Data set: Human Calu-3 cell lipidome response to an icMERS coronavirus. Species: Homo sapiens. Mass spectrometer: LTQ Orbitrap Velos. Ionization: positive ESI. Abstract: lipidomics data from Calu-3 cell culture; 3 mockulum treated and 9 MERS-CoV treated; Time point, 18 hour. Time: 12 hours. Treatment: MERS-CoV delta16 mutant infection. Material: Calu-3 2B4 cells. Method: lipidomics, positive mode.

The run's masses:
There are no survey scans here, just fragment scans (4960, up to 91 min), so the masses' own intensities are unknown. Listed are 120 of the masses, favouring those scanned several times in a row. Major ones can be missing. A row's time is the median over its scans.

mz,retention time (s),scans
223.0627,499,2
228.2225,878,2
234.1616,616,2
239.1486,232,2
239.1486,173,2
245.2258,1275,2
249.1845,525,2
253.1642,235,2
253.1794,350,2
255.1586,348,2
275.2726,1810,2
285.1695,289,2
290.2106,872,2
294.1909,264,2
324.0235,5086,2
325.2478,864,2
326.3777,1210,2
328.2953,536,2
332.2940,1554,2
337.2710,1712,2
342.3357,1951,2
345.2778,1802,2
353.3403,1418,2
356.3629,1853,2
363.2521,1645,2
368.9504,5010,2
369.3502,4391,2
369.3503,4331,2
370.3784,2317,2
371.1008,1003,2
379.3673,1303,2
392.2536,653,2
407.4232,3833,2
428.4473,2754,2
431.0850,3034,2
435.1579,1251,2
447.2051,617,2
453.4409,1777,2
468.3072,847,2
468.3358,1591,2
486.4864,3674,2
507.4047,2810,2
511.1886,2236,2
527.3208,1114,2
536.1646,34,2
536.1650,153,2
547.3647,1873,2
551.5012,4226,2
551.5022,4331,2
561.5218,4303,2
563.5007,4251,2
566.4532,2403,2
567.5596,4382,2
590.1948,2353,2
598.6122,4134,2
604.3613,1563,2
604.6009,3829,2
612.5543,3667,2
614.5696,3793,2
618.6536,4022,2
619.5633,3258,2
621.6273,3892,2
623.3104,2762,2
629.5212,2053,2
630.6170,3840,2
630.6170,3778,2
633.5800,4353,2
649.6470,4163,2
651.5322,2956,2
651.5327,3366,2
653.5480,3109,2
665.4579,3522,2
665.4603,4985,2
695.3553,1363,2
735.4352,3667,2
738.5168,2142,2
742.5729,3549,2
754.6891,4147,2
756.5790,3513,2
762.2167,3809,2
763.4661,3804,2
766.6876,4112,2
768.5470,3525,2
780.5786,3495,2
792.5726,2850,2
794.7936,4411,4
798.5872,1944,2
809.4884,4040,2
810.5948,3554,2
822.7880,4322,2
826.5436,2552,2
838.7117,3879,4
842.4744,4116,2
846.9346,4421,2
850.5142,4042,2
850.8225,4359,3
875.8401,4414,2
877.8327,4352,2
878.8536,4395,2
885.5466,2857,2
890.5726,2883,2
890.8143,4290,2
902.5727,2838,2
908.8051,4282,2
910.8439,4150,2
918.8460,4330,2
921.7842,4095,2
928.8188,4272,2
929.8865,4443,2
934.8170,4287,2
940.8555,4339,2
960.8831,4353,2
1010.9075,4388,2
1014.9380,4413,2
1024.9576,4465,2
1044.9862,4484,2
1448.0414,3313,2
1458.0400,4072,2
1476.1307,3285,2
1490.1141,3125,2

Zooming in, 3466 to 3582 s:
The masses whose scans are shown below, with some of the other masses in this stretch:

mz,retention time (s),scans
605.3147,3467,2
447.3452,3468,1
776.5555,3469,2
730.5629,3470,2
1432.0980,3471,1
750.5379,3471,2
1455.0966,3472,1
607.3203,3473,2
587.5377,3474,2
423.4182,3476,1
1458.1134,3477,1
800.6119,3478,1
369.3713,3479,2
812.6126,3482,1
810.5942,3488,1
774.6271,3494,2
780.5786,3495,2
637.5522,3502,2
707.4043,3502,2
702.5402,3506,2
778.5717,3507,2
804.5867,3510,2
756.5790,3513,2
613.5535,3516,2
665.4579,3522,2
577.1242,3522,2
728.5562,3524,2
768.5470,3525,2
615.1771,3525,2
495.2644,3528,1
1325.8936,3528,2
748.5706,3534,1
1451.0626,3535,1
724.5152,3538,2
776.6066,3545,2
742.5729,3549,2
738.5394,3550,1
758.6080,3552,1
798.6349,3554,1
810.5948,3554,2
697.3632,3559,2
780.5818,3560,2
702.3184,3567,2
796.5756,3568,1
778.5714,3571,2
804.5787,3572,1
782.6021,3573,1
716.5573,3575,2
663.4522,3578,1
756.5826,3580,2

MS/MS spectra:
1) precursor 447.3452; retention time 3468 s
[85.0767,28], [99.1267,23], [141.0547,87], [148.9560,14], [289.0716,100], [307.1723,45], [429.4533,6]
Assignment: By mass alone: 141.0547 C7H9O3+, 85.0767 C4H9N2+.

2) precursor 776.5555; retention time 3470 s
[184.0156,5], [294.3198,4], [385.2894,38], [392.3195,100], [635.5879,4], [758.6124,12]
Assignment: Ion formula probably C45H79NO7P+. Confidence 0.89. Class: Glycerophospholipids. This scan alone may not settle the call.
Fragment ions: m/z 184.0156 C7H7NO3P+ | m/z 385.2894 C29H37+

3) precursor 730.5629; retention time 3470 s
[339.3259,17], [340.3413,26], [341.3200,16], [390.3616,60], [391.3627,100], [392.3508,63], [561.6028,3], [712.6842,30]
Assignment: Ion formula probably C41H79NO7P+. The selected precursor is its M+2 isotope peak.

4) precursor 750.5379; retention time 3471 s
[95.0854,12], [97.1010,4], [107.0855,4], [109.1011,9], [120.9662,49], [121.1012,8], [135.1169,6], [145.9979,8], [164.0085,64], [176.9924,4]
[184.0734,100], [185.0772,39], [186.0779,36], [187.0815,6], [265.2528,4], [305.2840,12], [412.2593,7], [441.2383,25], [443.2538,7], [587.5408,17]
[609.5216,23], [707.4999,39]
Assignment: The ion is C41H78NNaO7P+. Confidence 0.94. Class: Glycerophospholipids.
Fragment ions: m/z 95.0854 C7H11+ | m/z 97.1010 C7H13+ | m/z 107.0855 C8H11+ | m/z 109.1011 C8H13+ | m/z 121.1012 C9H13+ | m/z 135.1169 C10H15+ | m/z 145.9979 C2H6NNaO3P+ | m/z 164.0085 C2H8NNaO4P+ | m/z 176.9924 C3H7NaO5P+ | m/z 265.2528 C18H33O+ | m/z 305.2840 C21H37O+ | m/z 412.2593 C20H40NNaO4P+ | m/z 441.2383 C21H39NaO6P+ | m/z 443.2538 C21H41NaO6P+ | m/z 609.5216 C39H70NaO3+ | m/z 707.4999 C39H73NaO7P+

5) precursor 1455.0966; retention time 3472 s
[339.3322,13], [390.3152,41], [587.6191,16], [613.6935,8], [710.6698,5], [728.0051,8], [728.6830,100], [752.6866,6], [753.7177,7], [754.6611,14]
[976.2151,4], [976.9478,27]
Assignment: Ion formula probably C79H158NO17P2+. Some main peaks are unassigned, so the spectrum may be mixed.

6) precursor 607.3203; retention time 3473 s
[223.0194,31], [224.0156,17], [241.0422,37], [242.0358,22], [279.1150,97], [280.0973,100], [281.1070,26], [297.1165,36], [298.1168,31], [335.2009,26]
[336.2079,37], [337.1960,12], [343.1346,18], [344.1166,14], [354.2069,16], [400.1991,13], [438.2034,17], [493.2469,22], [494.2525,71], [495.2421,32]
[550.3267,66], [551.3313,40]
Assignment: Ion formula probably C33H51O6P2+. The selected precursor is its M+2 isotope peak. Confidence 0.79.

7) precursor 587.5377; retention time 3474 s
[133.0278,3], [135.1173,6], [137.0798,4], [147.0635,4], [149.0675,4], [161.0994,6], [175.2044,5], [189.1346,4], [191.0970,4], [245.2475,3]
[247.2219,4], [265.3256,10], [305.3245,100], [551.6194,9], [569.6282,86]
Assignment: Ion formula probably C39H71O3+. This scan alone may not settle the call. Some main peaks are unassigned, so the spectrum may be mixed.

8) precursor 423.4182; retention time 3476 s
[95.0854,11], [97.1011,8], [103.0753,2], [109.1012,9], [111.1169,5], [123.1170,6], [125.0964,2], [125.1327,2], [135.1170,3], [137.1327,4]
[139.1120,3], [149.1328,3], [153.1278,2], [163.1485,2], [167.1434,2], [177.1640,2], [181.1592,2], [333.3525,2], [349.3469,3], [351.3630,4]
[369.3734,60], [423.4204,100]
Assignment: Precursor ion composition C28H55O2+; no structure assigned.
Fragment ions: m/z 95.0854 C7H11+ | m/z 97.1011 C7H13+ | m/z 109.1012 C8H13+ | m/z 111.1169 C8H15+ | m/z 123.1170 C9H15+ | m/z 135.1170 C10H15+ | m/z 137.1327 C10H17+ | m/z 139.1120 C9H15O+ | m/z 149.1328 C11H17+ | m/z 153.1278 C10H17O+ | m/z 349.3469 C24H45O+ | m/z 351.3630 C24H47O+ | m/z 369.3734 C24H49O2+ | m/z 423.4204 C28H55O2+ (precursor)

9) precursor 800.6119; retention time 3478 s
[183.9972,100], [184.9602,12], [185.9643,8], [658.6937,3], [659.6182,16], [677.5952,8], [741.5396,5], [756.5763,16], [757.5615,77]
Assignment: Ion formula probably C45H87NO8P+. This scan alone may not settle the call. Some main peaks are unassigned, so the spectrum may be mixed.

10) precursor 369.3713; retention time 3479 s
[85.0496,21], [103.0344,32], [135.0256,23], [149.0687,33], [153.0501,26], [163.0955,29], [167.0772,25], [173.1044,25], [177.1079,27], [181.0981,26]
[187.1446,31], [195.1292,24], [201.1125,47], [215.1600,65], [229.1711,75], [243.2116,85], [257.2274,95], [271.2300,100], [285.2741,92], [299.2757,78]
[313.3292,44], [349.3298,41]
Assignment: Ion formula probably C24H49O2+. Some main peaks are unassigned, so the spectrum may be mixed.

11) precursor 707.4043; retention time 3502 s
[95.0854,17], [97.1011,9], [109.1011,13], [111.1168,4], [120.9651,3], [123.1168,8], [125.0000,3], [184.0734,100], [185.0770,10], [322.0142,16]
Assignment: By mass alone: 123.1168 C9H15+, 109.1011 C8H13+, 97.1011 C7H13+, 95.0854 C7H11+.

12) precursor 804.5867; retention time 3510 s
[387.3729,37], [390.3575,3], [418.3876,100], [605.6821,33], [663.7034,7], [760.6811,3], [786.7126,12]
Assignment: The ion is C47H83NO7P+. This scan alone may not settle the call.

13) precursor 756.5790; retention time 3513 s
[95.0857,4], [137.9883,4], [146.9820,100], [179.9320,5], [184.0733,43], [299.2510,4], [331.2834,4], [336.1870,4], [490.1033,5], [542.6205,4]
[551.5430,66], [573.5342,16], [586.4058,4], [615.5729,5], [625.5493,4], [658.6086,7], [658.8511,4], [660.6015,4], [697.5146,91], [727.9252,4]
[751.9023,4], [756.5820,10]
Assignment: Ion formula probably C43H81NO7P+. The selected precursor is its M+2 isotope peak. Confidence 0.65.

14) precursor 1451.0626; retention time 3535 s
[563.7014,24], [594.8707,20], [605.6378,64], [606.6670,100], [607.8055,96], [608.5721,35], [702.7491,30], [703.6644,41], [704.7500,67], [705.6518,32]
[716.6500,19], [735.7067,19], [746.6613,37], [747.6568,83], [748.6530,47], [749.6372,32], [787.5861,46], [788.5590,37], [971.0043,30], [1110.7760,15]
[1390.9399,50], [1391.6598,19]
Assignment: Ion formula probably C79H154NO17P2+. Some main peaks are unassigned, so the spectrum may be mixed.

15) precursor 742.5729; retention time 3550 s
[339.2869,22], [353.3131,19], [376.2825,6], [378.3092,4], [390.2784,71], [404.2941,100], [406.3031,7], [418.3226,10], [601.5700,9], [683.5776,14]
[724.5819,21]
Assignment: Ion formula probably C42H81NO7P+.
Fragment ions: m/z 601.5700 C37H78O3P+ | m/z 683.5776 C41H80O5P+

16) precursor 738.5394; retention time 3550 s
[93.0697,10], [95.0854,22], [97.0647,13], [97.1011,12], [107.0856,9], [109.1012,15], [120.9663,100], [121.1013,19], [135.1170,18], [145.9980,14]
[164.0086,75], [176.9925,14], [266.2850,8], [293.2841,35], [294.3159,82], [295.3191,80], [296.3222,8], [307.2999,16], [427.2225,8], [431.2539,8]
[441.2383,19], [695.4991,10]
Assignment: The ion is C40H78NNaO7P+. Confidence 0.91. Class: Glycerophospholipids. This scan alone may not settle the call.
Fragment ions: m/z 93.0697 C7H9+ | m/z 95.0854 C7H11+ | m/z 97.0647 C6H9O+ | m/z 97.1011 C7H13+ | m/z 107.0856 C8H11+ | m/z 109.1012 C8H13+ | m/z 121.1013 C9H13+ | m/z 135.1170 C10H15+ | m/z 145.9980 C2H6NNaO3P+ | m/z 164.0086 C2H8NNaO4P+ | m/z 176.9925 C3H7NaO5P+ | m/z 266.2850 C18H36N+ | m/z 293.2841 C20H37O+ | m/z 294.3159 C20H40N+ | m/z 307.2999 C21H39O+ | m/z 427.2225 C20H37NaO6P+ | m/z 431.2539 C20H41NaO6P+ | m/z 441.2383 C21H39NaO6P+ | m/z 695.4991 C38H73NaO7P+

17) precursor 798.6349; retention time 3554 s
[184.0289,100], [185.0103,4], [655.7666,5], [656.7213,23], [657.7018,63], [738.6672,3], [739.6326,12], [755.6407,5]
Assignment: The ion is C46H89NO7P+. Confidence 0.91. Class: Glycerophospholipids. This scan alone may not settle the call.
Fragment ions: m/z 184.0289 C8H9O3P+•

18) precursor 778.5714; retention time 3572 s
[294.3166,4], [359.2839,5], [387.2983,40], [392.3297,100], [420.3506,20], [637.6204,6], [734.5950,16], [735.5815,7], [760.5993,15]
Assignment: Ion formula probably C45H81NO7P+.
Fragment ions: m/z 392.3297 C21H47NO3P+

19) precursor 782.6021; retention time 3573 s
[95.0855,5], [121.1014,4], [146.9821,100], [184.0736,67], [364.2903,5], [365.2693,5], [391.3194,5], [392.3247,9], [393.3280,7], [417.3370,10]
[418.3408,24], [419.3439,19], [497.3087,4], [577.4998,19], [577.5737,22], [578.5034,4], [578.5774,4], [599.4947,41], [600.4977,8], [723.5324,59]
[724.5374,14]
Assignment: Precursor loses C3H9N to 723.5324. By mass alone: 95.0855 C7H11+.

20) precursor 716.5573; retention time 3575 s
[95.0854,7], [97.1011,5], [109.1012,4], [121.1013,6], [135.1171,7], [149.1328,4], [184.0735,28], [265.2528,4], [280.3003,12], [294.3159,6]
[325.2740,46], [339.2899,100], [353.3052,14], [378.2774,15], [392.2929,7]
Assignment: Likely formula C40H78NO7P ([M+H]+, ion C40H79NO7P+). Confidence 0.99. Class: Glycerophospholipids.
Fragment ions: m/z 95.0854 C7H11+ | m/z 97.1011 C7H13+ | m/z 109.1012 C8H13+ | m/z 121.1013 C9H13+ | m/z 135.1171 C10H15+ | m/z 184.0735 C5H15NO4P+ | m/z 280.3003 C19H38N+ | m/z 294.3159 C20H40N+ | m/z 325.2740 C20H37O3+ | m/z 339.2899 C21H39O3+ | m/z 353.3052 C22H41O3+ | m/z 378.2774 C19H41NO4P+ | m/z 392.2929 C20H43NO4P+

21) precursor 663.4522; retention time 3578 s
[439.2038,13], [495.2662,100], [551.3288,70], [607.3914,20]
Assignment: Likely Tris(2,4-di-tert-butylphenyl)phosphate, CC(C)(C)c1ccc(OP(=O)(Oc2ccc(C(C)(C)C)cc2C(C)(C)C)Oc2ccc(C(C)(C)C)cc2C(C)(C)C)c(C(C)(C)C)c1 or a close isomer (C42H63O4P, [M+H]+). Confidence 0.75. Class: Organic phosphoric acids and derivatives.
Fragment ions: m/z 439.2038 C26H32O4P+ | m/z 495.2662 C30H40O4P+ | m/z 551.3288 C34H48O4P+ | m/z 607.3914 C38H56O4P+
Candidates for C42H63O4P [M+H]+, with the chance of each: Tris(2,4-di-tert-butylphenyl)phosphate, CC(C)(C)c1ccc(OP(=O)(Oc2ccc(C(C)(C)C)cc2C(C)(C)C)Oc2ccc(C(C)(C)C)cc2C(C)(C)C)c(C(C)(C)C)c1, p=40% | tris(3,5-ditert-butylphenyl) phosphate, CC(C)(C)c1cc(OP(=O)(Oc2cc(C(C)(C)C)cc(C(C)(C)C)c2)Oc2cc(C(C)(C)C)cc(C(C)(C)C)c2)cc(C(C)(C)C)c1, p=4% | something else, p=56%

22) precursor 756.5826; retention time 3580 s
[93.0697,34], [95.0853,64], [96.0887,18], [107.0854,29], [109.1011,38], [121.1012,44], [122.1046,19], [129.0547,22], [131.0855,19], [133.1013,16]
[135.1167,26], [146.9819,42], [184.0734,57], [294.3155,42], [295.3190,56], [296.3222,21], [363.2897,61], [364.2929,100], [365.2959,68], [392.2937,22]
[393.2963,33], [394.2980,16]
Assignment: By mass alone: 135.1167 C10H15+, 133.1013 C10H13+, 131.0855 C10H11+, 129.0547 C6H9O3+, 121.1012 C9H13+, 109.1011 C8H13+, 107.0854 C8H11+, 95.0853 C7H11+, 93.0697 C7H9+.

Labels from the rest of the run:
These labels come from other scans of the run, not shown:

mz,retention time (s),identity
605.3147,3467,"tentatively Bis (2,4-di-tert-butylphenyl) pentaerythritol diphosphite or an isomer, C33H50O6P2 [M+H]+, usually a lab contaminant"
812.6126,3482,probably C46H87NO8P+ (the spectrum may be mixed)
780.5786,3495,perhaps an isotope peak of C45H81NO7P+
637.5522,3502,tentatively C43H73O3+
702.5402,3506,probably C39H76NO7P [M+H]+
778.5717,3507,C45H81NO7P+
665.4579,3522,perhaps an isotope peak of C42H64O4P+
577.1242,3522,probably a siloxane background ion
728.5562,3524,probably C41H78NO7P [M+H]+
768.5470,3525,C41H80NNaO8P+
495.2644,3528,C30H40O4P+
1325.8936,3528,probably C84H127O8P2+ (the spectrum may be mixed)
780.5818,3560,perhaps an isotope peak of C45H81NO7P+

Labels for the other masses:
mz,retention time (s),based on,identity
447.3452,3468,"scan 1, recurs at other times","unassigned (perhaps background, or a peak's tail)"
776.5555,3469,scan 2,tentatively C45H79NO7P+
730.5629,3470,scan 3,perhaps an isotope peak of C41H79NO7P+
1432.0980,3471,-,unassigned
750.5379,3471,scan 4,C41H78NNaO7P+
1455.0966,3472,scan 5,tentatively C79H158NO17P2+ (the spectrum may be mixed)
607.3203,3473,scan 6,perhaps an isotope peak of C33H51O6P2+
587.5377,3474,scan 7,tentatively C39H71O3+ (the spectrum may be mixed)
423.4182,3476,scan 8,C28H55O2+
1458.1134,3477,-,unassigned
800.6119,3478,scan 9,tentatively C45H87NO8P+ (the spectrum may be mixed)
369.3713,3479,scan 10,tentatively C24H49O2+ (the spectrum may be mixed)
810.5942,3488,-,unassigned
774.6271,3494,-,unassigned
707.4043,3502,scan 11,unassigned
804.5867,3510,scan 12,probably C47H83NO7P+
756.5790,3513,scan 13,perhaps an isotope peak of C43H81NO7P+
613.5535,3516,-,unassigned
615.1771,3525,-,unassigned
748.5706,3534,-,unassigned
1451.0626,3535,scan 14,tentatively C79H154NO17P2+ (the spectrum may be mixed)
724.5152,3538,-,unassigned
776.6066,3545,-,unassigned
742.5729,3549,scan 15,tentatively C42H81NO7P+
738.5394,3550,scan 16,probably C40H78NNaO7P+
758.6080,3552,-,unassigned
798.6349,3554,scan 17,probably C46H89NO7P+
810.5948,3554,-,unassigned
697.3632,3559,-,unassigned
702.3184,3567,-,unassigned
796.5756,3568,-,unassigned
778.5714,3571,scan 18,tentatively C45H81NO7P+
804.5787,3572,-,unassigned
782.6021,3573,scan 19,unassigned
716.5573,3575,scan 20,probably C40H78NO7P [M+H]+
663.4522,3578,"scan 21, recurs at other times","likely Tris(2,4-di-tert-butylphenyl)phosphate or an isomer, C42H63O4P [M+H]+, usually a lab contaminant (perhaps background, or a peak's tail)"
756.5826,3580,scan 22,unassigned